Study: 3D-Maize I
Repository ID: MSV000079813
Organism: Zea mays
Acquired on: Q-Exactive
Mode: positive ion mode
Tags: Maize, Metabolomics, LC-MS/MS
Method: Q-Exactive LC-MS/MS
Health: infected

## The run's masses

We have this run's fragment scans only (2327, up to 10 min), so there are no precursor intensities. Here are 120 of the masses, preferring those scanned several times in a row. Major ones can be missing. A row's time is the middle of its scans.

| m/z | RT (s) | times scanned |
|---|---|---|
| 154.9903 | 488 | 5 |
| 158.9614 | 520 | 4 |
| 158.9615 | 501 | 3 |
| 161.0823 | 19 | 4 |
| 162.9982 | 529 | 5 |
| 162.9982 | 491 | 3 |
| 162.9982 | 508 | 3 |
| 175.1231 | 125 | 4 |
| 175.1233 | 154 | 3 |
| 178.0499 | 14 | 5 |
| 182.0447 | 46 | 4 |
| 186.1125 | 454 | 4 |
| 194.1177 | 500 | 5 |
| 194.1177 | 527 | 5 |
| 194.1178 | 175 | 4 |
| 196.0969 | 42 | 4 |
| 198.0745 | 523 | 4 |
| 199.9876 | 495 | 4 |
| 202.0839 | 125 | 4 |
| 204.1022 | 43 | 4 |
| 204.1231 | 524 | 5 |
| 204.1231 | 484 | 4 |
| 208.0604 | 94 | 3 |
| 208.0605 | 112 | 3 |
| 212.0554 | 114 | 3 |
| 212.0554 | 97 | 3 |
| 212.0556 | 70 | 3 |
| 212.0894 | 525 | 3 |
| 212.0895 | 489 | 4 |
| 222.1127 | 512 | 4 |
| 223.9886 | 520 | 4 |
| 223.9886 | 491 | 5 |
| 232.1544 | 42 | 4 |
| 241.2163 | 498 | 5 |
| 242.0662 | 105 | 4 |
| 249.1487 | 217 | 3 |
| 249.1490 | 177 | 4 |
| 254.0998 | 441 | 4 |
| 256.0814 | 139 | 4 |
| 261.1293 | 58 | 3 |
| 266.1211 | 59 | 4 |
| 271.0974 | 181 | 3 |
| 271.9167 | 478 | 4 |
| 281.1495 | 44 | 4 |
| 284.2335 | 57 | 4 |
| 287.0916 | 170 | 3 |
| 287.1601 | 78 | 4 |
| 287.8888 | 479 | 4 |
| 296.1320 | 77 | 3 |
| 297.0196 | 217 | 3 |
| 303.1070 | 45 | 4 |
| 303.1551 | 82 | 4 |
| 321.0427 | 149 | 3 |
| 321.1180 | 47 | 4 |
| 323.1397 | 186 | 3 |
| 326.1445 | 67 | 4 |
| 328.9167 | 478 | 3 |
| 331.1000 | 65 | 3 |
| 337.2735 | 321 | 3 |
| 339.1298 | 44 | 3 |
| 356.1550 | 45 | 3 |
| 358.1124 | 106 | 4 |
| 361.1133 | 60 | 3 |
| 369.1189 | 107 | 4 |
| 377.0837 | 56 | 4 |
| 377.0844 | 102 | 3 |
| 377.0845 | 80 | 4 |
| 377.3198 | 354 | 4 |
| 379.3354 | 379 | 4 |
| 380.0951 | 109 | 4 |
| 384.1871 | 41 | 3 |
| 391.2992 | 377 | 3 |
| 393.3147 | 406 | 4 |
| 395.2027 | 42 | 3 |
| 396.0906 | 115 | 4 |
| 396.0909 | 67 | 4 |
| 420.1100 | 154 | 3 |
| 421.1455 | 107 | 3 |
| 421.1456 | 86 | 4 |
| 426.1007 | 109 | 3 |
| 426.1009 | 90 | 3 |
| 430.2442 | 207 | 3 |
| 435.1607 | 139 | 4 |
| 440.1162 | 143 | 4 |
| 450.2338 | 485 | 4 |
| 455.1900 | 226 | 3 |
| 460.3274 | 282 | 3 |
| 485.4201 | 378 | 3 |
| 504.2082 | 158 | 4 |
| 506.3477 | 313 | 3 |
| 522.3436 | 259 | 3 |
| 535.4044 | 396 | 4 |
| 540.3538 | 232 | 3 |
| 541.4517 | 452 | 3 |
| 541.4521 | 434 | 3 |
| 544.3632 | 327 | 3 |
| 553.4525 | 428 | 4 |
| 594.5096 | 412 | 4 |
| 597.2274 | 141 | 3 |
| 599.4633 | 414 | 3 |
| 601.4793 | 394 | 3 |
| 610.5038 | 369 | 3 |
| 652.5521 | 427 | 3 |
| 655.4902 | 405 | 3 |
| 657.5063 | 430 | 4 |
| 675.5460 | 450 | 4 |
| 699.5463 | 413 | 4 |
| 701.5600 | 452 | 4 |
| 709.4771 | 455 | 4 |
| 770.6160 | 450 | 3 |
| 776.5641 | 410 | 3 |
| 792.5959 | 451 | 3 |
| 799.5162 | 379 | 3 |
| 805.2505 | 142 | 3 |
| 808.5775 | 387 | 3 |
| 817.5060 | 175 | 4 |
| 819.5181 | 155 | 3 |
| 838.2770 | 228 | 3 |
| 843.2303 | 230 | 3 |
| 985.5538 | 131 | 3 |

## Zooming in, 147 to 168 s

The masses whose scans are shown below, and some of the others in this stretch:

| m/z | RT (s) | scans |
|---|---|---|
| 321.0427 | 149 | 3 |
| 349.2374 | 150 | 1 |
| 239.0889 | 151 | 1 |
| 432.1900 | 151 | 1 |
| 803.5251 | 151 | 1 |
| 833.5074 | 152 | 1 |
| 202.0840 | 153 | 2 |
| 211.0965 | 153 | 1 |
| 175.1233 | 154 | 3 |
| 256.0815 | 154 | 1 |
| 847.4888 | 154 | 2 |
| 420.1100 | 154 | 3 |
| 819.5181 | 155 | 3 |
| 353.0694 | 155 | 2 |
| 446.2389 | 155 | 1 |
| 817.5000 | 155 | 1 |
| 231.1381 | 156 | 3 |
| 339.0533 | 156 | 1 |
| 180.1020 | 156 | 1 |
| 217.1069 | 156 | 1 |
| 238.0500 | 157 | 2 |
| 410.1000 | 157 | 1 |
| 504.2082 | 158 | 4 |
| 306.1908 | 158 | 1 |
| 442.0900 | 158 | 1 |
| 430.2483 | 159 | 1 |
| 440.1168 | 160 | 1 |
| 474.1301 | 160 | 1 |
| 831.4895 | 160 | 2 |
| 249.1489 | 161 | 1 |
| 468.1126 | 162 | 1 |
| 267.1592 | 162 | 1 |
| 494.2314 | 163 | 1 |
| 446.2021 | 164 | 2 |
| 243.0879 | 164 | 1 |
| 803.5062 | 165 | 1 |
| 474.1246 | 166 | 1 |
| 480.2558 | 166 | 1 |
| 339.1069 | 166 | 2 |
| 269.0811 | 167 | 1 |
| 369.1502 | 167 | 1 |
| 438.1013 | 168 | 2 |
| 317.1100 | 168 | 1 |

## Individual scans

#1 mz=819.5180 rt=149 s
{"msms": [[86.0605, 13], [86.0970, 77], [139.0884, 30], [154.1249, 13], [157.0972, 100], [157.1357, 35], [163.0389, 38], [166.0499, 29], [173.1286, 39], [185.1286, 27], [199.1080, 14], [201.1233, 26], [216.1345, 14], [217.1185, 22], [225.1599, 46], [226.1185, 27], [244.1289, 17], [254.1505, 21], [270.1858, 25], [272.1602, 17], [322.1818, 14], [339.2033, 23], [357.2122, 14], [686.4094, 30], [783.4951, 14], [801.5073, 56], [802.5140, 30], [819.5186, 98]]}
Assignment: Neutral losses: H2O to 801.5073. Fragments with one fitting formula: 86.0970 C5H12N+, 86.0605 C4H8NO+.

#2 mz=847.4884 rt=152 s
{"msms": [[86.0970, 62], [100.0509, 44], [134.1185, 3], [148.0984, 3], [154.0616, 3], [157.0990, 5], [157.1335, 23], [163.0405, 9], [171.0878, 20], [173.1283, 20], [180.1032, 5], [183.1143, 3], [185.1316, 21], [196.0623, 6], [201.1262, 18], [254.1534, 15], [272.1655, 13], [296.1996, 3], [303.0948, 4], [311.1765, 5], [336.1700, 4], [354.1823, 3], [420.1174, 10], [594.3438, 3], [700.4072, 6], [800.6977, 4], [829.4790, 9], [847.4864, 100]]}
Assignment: Neutral losses: H2O to 829.4790. Fragments with one fitting formula: 171.0878 C6H11N4O2+, 154.0616 C6H8N3O2+, 100.0509 C3H6N3O+, 86.0970 C5H12N+.

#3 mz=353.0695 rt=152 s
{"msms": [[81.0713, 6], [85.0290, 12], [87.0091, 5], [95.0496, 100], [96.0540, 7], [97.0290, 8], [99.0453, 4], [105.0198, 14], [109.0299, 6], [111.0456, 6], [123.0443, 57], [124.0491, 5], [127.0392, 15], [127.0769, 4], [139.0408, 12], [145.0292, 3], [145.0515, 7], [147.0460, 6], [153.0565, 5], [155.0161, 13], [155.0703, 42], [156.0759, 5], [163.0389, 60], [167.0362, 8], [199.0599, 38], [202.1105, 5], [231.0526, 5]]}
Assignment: Fragments with one fitting formula: 145.0515 C7H5N4+, 127.0392 C6H7O3+, 123.0443 C7H7O2+, 97.0290 C5H5O2+, 95.0496 C6H7O+, 85.0290 C4H5O2+.

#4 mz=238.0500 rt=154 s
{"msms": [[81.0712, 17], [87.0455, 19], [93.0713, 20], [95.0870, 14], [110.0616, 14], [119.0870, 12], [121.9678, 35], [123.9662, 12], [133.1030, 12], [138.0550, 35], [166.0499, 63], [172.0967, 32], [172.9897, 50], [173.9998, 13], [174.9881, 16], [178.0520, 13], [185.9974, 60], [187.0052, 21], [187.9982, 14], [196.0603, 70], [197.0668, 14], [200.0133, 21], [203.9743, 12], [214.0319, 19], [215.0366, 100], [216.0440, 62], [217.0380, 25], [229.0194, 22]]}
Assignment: Unknown.

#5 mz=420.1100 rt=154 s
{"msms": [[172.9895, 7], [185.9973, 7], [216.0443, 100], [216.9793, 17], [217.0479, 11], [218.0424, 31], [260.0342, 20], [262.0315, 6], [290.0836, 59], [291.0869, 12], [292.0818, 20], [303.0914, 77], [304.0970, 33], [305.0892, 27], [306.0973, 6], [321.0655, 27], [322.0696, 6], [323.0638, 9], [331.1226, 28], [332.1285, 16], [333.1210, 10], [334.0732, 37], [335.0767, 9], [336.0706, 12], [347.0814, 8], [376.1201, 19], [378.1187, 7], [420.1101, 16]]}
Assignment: Neutral losses: CO2 to 376.1201. Ranked ion formulas (unconfirmed): C18H21F3NO5S+, score 0.73. If right, neutral C18H20F3NO5S, [M+H]+. Assuming C18H21F3NO5S+: peaks explained: 376.1201 C17H21F3NO3S+, 334.0732 C14H15F3NO3S+, 332.1285 C16H21F3NOS+.

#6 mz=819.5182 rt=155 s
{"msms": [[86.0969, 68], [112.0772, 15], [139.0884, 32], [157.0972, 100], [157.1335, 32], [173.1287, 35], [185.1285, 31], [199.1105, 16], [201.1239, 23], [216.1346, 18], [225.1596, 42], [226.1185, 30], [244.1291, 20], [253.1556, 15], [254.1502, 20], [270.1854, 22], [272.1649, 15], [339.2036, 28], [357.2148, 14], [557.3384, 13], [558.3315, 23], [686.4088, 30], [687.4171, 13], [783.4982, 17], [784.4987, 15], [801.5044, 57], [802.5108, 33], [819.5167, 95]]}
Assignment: Neutral losses: 2 H2O to 783.4982. Fragments with one fitting formula: 86.0969 C5H12N+.

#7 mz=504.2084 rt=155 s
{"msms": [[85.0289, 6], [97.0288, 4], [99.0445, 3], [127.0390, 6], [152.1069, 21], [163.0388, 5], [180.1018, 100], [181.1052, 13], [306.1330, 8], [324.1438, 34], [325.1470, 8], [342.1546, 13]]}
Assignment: Neutral losses: C12H20O10 to 180.1018. Fragments with one fitting formula: 127.0390 C6H7O3+, 85.0289 C4H5O2+. Ranked ion formulas (unconfirmed): C23H38NO7S2+, score 0.16.

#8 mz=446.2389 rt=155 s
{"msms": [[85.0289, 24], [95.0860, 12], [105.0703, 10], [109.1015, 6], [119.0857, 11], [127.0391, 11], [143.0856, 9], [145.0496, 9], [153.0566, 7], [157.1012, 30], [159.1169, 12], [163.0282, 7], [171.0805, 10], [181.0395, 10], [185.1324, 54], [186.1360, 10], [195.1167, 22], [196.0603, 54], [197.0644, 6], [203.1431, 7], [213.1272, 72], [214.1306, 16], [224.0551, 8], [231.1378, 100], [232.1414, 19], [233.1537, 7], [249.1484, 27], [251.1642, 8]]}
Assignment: The ion is C21H36NO9+. Confidence 1.00.
Assigned peaks:
85.0289 C4H5O2+
95.0860 C7H11+
105.0703 C8H9+
109.1015 C8H13+
119.0857 C9H11+
127.0391 C6H7O3+
143.0856 C11H11+
145.0496 C6H9O4+
157.1012 C12H13+
159.1169 C12H15+
171.0805 C12H11O+
185.1324 C14H17+
195.1167 C15H15+
196.0603 C9H10NO4+
203.1431 C14H19O+
213.1272 C15H17O+
224.0551 C10H10NO5+
231.1378 C15H19O2+
233.1537 C15H21O2+
249.1484 C15H21O3+
251.1642 C15H23O3+

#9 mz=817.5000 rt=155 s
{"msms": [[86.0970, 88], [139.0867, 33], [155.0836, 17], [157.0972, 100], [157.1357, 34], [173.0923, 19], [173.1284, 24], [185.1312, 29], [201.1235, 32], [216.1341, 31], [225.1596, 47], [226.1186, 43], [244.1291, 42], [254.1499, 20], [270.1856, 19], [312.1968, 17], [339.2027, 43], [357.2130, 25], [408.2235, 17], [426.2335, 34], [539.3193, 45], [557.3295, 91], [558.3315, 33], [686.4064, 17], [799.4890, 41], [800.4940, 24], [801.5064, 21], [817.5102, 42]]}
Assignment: Neutral losses: H2O to 799.4890. Fragments with one fitting formula: 173.0923 C7H13N2O3+, 139.0867 C7H11N2O+, 86.0970 C5H12N+.

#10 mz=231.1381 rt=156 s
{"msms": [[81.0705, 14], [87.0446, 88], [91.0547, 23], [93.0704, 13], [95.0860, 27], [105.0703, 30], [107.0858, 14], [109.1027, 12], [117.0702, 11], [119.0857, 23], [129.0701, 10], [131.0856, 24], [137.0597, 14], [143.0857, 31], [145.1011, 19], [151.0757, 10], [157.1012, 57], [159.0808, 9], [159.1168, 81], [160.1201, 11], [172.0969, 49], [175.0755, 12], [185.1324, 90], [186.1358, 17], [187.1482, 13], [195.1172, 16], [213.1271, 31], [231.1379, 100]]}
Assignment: The ion is C15H19O2+. Confidence 1.00.
Assigned peaks:
81.0705 C6H9+
87.0446 C4H7O2+
91.0547 C7H7+
93.0704 C7H9+
95.0860 C7H11+
105.0703 C8H9+
107.0858 C8H11+
117.0702 C9H9+
119.0857 C9H11+
129.0701 C10H9+
131.0856 C10H11+
137.0597 C8H9O2+
143.0857 C11H11+
145.1011 C11H13+
151.0757 C9H11O2+
157.1012 C12H13+
159.0808 C11H11O+
159.1168 C12H15+
175.0755 C11H11O2+
185.1324 C14H17+
187.1482 C14H19+
195.1172 C15H15+
213.1271 C15H17O+
231.1379 precursor

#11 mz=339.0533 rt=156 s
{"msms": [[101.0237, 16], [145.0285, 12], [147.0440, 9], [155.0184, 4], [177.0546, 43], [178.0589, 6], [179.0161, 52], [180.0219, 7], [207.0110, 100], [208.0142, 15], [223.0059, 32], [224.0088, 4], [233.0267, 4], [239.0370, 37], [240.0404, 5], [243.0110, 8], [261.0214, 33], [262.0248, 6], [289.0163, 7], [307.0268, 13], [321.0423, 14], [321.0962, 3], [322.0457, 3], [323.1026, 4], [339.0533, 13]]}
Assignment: Ion formula probably C15H15O7S+. Another ion of the same compound would help confirm this. Confidence 0.86.
Assigned peaks:
101.0237 C4H5O3+
145.0285 C9H5O2+
147.0440 C9H7O2+
177.0546 C10H9O3+
179.0161 C9H7O2S+
207.0110 C10H7O3S+
223.0059 C10H7O4S+
233.0267 C12H9O3S+
239.0370 C11H11O4S+
243.0110 C13H7O3S+
261.0214 C13H9O4S+
289.0163 C14H9O5S+
307.0268 C14H11O6S+
321.0423 C15H13O6S+
339.0533 precursor

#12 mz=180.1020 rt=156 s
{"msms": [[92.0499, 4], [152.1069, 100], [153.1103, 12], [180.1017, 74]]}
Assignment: Tentatively fusaric acid, CCCCc1ccc(C(=O)O)nc1 (C10H13NO2, [M+H]+). Confidence 0.57.
Assigned peaks:
152.1069 C9H14NO+
180.1017 precursor
Ranked candidates for C10H13NO2 [M+H]+:
fusaric acid, CCCCc1ccc(C(=O)O)nc1, p=0.57
none of these, p=0.43

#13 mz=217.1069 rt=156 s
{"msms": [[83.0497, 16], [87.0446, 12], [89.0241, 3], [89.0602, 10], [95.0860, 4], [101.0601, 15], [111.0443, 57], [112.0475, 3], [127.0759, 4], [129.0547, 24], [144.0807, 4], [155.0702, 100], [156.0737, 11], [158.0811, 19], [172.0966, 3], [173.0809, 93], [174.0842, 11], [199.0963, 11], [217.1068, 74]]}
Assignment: [M+H]+ of C10H16O5; a weak lead is Lactone G (AA-DEG), O=C1CCCCC(=O)OCCOCCO1 or something close to it. Confidence 0.62.
Assigned peaks:
83.0497 C5H7O+
87.0446 C4H7O2+
89.0602 C4H9O2+
101.0601 C5H9O2+
111.0443 C6H7O2+
127.0759 C7H11O2+
129.0547 C6H9O3+
155.0702 C8H11O3+
173.0809 C8H13O4+
199.0963 C10H15O4+
217.1068 precursor
Ranked candidates for C10H16O5 [M+H]+:
Lactone G (AA-DEG), O=C1CCCCC(=O)OCCOCCO1, p=0.31
none of these, p=0.69

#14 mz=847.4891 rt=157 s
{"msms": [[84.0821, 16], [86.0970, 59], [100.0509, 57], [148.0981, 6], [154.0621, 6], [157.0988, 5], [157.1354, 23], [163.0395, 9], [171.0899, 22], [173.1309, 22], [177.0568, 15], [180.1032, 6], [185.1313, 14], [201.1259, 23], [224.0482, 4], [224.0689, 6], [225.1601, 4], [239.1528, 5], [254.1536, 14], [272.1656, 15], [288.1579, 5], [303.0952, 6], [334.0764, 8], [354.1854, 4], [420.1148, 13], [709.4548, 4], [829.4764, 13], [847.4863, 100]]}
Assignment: Fragments with one fitting formula: 100.0509 C3H6N3O+, 86.0970 C5H12N+.

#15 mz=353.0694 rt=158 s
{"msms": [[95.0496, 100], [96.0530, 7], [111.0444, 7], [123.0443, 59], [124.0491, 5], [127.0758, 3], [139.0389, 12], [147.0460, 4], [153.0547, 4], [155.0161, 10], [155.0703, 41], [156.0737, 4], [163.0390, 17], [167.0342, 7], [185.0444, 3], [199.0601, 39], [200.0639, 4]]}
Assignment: Fragments with one fitting formula: 123.0443 C7H7O2+, 111.0444 C6H7O2+, 95.0496 C6H7O+. Ranked ion formulas (unconfirmed): C11H14N4NaO8+, score 0.26.

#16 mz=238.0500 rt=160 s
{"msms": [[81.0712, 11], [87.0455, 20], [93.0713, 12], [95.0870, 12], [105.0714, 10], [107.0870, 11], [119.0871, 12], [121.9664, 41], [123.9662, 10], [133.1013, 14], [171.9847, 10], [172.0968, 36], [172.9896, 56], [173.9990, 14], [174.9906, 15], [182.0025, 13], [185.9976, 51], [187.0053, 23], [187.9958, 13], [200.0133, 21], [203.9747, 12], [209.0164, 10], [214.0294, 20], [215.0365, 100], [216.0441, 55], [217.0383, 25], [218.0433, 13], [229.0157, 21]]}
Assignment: Neutral losses: HF to 218.0433.

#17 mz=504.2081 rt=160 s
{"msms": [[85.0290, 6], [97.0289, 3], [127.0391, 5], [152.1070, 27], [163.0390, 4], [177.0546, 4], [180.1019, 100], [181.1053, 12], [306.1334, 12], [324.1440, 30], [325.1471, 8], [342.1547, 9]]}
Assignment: Ranked ion formulas (unconfirmed): C23H38NO7S2+, score 0.75. If right, neutral C23H37NO7S2, [M+H]+. Assuming C23H38NO7S2+: fragment formulas: 342.1547 C16H24NO7+, 324.1440 C16H22NO6+, 306.1334 C16H20NO5+, 180.1019 C10H14NO2+, 163.0390 C9H7O3+, 152.1070 C9H14NO+, 127.0391 C6H7O3+, 85.0290 C4H5O2+.

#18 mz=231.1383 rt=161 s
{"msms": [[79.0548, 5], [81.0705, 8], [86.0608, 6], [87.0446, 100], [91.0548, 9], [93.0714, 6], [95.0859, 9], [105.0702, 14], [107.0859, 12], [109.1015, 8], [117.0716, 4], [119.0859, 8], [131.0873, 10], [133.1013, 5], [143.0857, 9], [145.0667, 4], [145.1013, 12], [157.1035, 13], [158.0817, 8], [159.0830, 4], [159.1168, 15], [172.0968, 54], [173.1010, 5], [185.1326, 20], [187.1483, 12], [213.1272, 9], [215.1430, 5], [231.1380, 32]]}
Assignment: The ion is C15H19O2+. Confidence 1.00.
Assigned peaks:
79.0548 C6H7+
81.0705 C6H9+
87.0446 C4H7O2+
91.0548 C7H7+
95.0859 C7H11+
105.0702 C8H9+
107.0859 C8H11+
109.1015 C8H13+
119.0859 C9H11+
133.1013 C10H13+
143.0857 C11H11+
145.1013 C11H13+
159.1168 C12H15+
185.1326 C14H17+
187.1483 C14H19+
213.1272 C15H17O+
231.1380 precursor
Ranked candidates:
Dehydrocostus lactone, C=C1C(=O)OC2C1CCC(=C)C1CCC(=C)C12 as [M+H]+, p=0.08
Atractylenolide III, C=C1CCCC2(C)CC3(O)OC(=O)C(C)=C3CC12 as [M+H-H2O]+, p=0.04
C=C1C(=O)OC2C1CCC1(C)C3CC3C(=C)C21 as [M+H]+, p=0.03
none of these, p=0.85

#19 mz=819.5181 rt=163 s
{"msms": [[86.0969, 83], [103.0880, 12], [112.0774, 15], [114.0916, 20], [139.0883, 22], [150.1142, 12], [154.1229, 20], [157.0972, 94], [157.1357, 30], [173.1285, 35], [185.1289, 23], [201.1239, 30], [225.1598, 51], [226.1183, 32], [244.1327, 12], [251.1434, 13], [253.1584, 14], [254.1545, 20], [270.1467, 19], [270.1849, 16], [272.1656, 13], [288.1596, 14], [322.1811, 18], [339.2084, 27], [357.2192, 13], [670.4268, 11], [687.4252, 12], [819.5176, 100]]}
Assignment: Fragments with one fitting formula: 154.1229 C9H16NO+, 114.0916 C6H12NO+, 86.0969 C5H12N+.

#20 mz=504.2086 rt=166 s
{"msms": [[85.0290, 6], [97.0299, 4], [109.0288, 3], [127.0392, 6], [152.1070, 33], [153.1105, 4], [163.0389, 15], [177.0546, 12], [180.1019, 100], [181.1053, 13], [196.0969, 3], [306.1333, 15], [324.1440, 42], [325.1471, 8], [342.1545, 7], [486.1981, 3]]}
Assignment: Fragments with one fitting formula: 127.0392 C6H7O3+, 85.0290 C4H5O2+. Ranked ion formulas (unconfirmed): C23H38NO7S2+, score 0.33.

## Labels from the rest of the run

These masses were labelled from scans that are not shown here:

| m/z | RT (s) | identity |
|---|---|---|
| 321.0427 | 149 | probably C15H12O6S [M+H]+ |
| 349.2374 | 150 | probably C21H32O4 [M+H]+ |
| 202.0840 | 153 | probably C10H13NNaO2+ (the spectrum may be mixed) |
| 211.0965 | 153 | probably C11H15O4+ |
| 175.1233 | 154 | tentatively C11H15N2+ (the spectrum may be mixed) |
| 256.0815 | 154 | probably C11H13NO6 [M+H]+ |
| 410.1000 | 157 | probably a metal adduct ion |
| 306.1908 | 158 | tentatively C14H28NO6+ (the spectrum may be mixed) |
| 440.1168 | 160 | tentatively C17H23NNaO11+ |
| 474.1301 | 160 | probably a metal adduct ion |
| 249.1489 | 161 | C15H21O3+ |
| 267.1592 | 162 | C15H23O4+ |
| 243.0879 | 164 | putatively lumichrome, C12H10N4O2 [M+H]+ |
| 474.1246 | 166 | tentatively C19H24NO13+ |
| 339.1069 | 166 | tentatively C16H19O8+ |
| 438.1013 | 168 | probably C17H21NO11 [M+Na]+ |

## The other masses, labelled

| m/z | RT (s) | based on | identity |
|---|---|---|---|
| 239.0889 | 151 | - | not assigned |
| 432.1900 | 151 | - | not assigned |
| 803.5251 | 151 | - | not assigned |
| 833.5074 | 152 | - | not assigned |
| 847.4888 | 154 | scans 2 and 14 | not assigned |
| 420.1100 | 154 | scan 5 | not assigned |
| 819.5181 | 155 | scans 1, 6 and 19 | not assigned |
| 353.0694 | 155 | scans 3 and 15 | not assigned |
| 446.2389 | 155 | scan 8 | C21H36NO9+ |
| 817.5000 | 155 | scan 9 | not assigned |
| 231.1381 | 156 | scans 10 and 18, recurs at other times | C15H19O2+ (perhaps background, or a peak's tail) |
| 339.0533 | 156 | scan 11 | tentatively C15H15O7S+ |
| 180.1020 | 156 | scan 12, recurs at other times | tentatively fusaric acid, C10H13NO2 [M+H]+ (perhaps background, or a peak's tail) |
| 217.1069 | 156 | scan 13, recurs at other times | tentatively Lactone G (AA-DEG) or an isomer, C10H16O5 [M+H]+, usually a lab contaminant (perhaps background, or a peak's tail) |
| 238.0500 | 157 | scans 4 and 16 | not assigned |
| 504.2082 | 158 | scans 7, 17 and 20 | not assigned |
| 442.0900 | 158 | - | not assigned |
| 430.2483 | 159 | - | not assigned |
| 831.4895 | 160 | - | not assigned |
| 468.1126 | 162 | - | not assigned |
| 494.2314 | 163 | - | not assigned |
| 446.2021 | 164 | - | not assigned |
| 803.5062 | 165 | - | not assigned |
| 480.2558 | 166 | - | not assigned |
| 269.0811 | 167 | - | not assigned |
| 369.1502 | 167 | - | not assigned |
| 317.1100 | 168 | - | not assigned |